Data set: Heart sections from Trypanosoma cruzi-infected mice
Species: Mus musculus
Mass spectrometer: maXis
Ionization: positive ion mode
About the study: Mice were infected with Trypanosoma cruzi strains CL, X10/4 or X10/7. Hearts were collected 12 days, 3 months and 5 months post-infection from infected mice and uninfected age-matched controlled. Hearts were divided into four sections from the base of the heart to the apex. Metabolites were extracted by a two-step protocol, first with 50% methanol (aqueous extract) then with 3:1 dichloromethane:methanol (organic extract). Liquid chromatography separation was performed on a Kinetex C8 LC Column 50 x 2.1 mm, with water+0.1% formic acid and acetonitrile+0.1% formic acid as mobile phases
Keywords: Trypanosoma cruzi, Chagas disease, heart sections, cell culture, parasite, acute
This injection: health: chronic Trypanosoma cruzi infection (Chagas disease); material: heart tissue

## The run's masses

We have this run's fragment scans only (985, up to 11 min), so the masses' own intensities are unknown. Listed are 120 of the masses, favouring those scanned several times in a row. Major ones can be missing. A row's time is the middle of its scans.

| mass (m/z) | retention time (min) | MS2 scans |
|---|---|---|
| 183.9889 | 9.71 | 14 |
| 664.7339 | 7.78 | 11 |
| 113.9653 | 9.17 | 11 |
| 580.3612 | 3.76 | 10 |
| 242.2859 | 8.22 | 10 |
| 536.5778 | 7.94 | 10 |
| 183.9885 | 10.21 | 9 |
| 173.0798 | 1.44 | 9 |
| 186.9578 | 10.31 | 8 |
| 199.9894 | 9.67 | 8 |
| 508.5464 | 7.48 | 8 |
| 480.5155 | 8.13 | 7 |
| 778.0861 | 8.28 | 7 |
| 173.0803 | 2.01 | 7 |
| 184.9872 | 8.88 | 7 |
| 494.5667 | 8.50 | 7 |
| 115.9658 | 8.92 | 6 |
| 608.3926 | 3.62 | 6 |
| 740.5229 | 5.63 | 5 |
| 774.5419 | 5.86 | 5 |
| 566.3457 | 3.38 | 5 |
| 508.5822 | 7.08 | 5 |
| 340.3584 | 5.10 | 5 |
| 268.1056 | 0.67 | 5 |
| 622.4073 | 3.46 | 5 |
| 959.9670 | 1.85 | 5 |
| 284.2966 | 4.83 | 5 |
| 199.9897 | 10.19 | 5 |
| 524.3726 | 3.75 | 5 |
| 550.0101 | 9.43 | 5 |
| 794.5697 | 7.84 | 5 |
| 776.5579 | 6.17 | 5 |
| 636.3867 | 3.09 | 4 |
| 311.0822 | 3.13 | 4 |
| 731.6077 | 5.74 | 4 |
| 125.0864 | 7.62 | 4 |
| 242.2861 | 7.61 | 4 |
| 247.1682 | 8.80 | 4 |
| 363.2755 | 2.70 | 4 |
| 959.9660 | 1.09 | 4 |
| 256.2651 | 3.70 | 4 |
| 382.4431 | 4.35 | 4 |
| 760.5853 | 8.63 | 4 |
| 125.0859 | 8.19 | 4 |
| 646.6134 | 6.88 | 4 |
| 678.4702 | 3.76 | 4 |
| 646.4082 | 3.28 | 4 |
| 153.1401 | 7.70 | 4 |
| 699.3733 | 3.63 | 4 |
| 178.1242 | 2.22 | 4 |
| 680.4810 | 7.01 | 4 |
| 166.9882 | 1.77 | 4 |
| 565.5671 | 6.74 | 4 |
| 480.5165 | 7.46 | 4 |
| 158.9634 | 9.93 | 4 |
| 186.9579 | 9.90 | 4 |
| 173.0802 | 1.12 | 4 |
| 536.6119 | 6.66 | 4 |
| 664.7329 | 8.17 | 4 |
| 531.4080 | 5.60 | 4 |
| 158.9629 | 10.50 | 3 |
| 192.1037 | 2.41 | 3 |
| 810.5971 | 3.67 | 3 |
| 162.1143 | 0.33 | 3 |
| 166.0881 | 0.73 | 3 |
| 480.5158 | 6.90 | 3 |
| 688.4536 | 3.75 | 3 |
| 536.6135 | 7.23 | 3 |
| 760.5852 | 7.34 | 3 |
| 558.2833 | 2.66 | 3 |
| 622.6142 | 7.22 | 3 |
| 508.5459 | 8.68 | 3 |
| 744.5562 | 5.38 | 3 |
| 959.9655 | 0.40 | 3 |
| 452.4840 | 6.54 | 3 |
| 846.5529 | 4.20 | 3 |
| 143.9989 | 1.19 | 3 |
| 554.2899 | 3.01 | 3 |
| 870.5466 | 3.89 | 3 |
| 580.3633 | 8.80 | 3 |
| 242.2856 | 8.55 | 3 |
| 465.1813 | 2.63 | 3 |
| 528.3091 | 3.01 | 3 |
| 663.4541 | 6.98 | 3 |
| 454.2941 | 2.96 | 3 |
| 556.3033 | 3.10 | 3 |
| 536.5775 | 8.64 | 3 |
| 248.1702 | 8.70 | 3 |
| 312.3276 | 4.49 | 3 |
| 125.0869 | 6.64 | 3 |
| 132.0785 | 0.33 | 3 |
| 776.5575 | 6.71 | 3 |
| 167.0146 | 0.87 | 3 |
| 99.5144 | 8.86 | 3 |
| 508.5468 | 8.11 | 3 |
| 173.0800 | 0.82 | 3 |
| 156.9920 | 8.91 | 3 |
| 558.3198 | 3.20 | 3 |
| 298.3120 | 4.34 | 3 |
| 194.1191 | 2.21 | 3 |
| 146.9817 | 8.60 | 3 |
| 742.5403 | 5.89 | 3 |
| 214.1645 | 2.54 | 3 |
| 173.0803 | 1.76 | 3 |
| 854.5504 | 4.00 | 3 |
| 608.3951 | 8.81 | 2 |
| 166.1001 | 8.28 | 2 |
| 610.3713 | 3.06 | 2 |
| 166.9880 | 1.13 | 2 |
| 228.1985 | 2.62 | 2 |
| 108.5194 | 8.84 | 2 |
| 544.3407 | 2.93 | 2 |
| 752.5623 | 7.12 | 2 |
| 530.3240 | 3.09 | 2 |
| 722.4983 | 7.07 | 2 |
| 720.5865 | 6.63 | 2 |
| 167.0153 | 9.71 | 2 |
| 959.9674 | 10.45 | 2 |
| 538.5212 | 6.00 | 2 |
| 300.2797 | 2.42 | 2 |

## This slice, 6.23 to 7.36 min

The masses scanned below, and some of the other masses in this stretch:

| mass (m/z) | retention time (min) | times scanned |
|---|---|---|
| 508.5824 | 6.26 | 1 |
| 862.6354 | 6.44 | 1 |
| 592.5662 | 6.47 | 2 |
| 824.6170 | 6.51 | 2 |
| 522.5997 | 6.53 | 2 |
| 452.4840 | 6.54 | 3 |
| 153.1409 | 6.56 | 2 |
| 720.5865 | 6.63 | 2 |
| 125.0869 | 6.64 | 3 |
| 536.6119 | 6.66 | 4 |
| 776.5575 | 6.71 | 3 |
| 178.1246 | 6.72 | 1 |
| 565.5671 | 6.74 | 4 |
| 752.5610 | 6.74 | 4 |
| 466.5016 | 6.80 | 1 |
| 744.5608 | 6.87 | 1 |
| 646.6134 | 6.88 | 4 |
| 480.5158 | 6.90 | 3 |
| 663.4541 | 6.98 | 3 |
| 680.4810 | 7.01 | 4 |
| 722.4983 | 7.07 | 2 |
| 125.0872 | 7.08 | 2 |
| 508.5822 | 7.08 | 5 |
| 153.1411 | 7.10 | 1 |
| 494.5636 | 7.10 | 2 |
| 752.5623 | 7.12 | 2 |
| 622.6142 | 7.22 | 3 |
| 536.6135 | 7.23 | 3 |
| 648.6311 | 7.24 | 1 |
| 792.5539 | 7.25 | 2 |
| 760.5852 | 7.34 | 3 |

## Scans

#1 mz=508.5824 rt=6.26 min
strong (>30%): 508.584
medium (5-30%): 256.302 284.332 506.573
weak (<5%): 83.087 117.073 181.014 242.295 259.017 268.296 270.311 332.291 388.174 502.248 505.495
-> Ion formula probably C35H74N+. A better scan would help confirm this.

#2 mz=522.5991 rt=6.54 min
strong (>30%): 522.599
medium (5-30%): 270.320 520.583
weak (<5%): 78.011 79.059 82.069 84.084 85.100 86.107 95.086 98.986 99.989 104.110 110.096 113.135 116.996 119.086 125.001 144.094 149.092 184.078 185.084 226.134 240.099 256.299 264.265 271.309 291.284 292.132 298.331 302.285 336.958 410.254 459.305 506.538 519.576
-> Ion formula probably C36H76N+.

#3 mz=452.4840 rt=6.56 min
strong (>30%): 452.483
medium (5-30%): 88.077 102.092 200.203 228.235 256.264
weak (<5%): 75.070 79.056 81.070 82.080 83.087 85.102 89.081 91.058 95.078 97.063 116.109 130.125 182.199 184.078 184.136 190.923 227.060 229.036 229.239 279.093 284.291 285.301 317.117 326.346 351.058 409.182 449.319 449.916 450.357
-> Ion formula probably C30H62NO+.
Peak assignments:
- 79.056 C6H7+
- 81.070 C6H9+
- 83.087 C6H11+
- 85.102 C6H13+
- 88.077 C4H10NO+
- 102.092 C5H12NO+
- 116.109 C6H14NO+
- 200.203 C12H26NO+
- 228.235 C14H30NO+
- 256.264 C16H34NO+
- 452.483 precursor

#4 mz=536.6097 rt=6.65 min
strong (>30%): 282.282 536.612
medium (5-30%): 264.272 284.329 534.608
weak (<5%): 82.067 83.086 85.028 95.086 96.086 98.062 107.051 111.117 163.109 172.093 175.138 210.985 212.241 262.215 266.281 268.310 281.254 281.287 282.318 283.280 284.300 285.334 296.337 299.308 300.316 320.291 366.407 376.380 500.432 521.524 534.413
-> Ion formula probably C37H78N+. A better scan would help confirm this.

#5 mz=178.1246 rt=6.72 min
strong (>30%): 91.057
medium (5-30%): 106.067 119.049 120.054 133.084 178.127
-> The ion is C11H16NO+. A better scan would help confirm this. Much of the strong signal is not assigned to this ion.

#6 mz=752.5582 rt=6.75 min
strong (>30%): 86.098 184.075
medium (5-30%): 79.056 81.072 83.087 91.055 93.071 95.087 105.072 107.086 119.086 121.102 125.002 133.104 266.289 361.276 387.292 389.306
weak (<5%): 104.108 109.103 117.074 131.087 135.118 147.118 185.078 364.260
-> The ion is C43H79NO7P+. A better scan would help confirm this.
Peak assignments:
- 83.087 C6H11+
- 91.055 C7H7+
- 93.071 C7H9+
- 95.087 C7H11+
- 107.086 C8H11+
- 119.086 C9H11+
- 121.102 C9H13+
- 361.276 C23H37O3+
- 387.292 C25H39O3+
- 389.306 C25H41O3+

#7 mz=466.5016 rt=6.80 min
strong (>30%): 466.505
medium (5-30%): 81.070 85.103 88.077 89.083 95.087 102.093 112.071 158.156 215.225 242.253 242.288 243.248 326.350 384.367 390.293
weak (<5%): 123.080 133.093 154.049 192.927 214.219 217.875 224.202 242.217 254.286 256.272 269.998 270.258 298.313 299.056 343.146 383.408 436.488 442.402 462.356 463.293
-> Fragments with one fitting formula: 158.156 C9H20NO+, 95.087 C7H11+, 88.077 C4H10NO+, 81.070 C6H9+.

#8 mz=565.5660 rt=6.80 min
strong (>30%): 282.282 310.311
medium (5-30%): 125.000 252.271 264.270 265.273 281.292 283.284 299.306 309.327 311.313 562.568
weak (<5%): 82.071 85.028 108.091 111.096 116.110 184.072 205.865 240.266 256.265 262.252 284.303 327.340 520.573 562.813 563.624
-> [M+H]+ of C36H72N2O2; a weak lead is N-[2-(hexadecanoylamino)ethyl]octadecanamide, CCCCCCCCCCCCCCCCCC(=O)NCCNC(=O)CCCCCCCCCCCCCCC or something close to it.
Peak assignments:
- 85.028 C4H5O2+
- 252.271 C17H34N+
- 264.270 C18H34N+
- 282.282 C18H36NO+
- 299.306 C18H39N2O+
- 309.327 C20H41N2+
- 310.311 C20H40NO+
- 327.340 C20H43N2O+

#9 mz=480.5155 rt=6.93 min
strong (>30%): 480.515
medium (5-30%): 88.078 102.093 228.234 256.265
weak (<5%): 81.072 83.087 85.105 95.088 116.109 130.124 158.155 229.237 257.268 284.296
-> Likely formula C32H65NO ([M+H]+, ion C32H66NO+). Likely class: Fatty Acyls.
Peak assignments:
- 81.072 C6H9+
- 116.109 C6H14NO+
- 130.124 C7H16NO+
- 158.155 C9H20NO+
- 228.234 C14H30NO+
- 256.265 C16H34NO+
- 284.296 C18H38NO+
- 480.515 precursor

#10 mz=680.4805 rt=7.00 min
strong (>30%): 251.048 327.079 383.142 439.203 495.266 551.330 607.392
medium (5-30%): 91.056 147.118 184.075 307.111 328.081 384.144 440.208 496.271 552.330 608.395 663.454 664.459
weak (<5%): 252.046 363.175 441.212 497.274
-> [M+NH4]+ of C42H63O4P, probably Tris(2,4-di-tert-butylphenyl)phosphate, CC(C)(C)c1ccc(OP(=O)(Oc2ccc(C(C)(C)C)cc2C(C)(C)C)Oc2ccc(C(C)(C)C)cc2C(C)(C)C)c(C(C)(C)C)c1. Likely class: Organic phosphoric acids and derivatives.
Chance of each structure for C42H63O4P [M+NH4]+:
- 0.71 Tris(2,4-di-tert-butylphenyl)phosphate, CC(C)(C)c1ccc(OP(=O)(Oc2ccc(C(C)(C)C)cc2C(C)(C)C)Oc2ccc(C(C)(C)C)cc2C(C)(C)C)c(C(C)(C)C)c1
- 0.29 something else
Peak assignments:
- 91.056 C7H7+
- 147.118 C11H15+
- 383.142 C22H24O4P+
- 439.203 C26H32O4P+
- 495.266 C30H40O4P+
- 551.330 C34H48O4P+
- 552.330 C33H47NO4P+
- 607.392 C38H56O4P+ (loss of C4H11N)
- 663.454 C42H64O4P+ (loss of NH3)

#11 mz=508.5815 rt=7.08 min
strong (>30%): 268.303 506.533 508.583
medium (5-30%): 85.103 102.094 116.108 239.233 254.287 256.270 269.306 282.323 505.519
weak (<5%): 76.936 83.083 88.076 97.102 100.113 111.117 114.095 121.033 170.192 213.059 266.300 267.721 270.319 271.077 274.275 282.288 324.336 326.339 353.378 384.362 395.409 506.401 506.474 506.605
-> Fragments with one fitting formula: 170.192 C11H24N+, 111.117 C8H15+, 100.113 C6H14N+, 97.102 C7H13+, 88.076 C4H10NO+.

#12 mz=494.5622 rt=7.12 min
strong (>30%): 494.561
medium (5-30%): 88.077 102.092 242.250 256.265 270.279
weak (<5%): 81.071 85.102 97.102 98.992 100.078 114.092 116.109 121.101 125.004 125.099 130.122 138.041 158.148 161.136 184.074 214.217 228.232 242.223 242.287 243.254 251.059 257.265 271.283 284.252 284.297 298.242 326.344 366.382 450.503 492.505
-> Fragments with one fitting formula: 100.078 C5H10NO+, 97.102 C7H13+, 88.077 C4H10NO+, 85.102 C6H13+, 81.071 C6H9+.

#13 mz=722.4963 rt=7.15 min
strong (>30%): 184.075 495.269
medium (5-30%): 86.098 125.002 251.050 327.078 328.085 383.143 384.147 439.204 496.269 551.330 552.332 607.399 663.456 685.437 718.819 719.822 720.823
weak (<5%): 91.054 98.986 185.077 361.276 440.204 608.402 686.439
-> Probably PC 29:1;O2, C37H72NO10P, as [M+H]+.
Peak assignments:
- 86.098 C5H12N+
- 440.204 C18H35NO9P+
- 495.269 C23H44O9P+
- 496.269 C22H43NO9P+
- 551.330 C27H52O9P+
- 552.332 C26H51NO9P+
- 607.399 C31H60O9P+
- 663.456 C35H68O9P+ (loss of C2H5NO)

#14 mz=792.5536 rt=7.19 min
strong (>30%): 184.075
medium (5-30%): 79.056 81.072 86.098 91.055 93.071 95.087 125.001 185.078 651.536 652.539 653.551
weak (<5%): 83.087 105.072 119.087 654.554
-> Ion formula probably C45H79NO8P+. A better scan would help confirm this.
Peak assignments:
- 79.056 C6H7+
- 86.098 C5H12N+
- 91.055 C7H7+
- 93.071 C7H9+
- 95.087 C7H11+
- 651.536 C43H71O4+
- 653.551 C43H73O4+

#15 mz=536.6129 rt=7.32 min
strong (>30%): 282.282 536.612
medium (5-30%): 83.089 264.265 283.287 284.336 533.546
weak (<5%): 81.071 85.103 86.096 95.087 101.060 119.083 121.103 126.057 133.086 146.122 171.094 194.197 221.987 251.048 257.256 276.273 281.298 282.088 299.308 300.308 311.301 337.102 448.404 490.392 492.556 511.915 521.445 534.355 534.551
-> Ion formula probably C37H78N+. A better scan would help confirm this.

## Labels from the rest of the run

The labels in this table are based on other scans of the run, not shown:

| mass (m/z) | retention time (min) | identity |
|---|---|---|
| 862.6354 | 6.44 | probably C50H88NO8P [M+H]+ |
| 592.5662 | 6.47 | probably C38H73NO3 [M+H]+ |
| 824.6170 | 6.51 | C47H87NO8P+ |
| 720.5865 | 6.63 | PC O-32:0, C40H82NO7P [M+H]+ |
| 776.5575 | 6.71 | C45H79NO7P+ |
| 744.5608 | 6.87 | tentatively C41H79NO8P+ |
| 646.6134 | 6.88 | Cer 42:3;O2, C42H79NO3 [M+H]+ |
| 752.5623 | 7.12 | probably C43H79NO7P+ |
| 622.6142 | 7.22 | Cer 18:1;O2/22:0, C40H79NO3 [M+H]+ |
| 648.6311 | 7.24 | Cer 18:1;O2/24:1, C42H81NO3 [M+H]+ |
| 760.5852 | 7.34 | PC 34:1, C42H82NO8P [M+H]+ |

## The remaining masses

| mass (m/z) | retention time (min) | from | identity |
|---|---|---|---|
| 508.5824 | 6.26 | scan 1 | tentatively C35H74N+ |
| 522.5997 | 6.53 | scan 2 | tentatively C36H76N+ |
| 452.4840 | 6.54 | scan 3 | tentatively C30H62NO+ |
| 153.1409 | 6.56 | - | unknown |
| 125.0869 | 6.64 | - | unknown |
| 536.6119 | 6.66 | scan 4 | tentatively C37H78N+ |
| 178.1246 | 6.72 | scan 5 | probably C11H16NO+ (the spectrum may be mixed) |
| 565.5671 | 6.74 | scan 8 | tentatively N-[2-(hexadecanoylamino)ethyl]octadecanamide or an isomer, C36H72N2O2 [M+H]+, usually a lab contaminant |
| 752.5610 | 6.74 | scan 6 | probably C43H79NO7P+ |
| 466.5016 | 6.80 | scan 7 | unknown |
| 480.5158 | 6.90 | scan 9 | probably C32H65NO [M+H]+ |
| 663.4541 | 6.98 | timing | probably [M+H]+ of the molecule that gives 680.4810 (likely Tris(2,4-di-tert-butylphenyl)phosphate), usually a lab contaminant |
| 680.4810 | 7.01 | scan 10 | likely Tris(2,4-di-tert-butylphenyl)phosphate, C42H63O4P [M+NH4]+, usually a lab contaminant |
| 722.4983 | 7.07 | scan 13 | likely PC 29:1;O2, C37H72NO10P [M+H]+ |
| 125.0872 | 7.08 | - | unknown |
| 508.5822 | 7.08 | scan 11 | unknown |
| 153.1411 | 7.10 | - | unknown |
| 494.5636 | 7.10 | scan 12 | unknown |
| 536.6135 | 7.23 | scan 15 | tentatively C37H78N+ |
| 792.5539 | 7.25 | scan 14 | tentatively C45H79NO8P+ |

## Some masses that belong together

- At 7.01 min, 2 masses probably come from one molecule, likely Tris(2,4-di-tert-butylphenyl)phosphate (C42H63O4P), usually a lab contaminant: 680.4810 [M+NH4]+ and 663.4541 [M+H]+.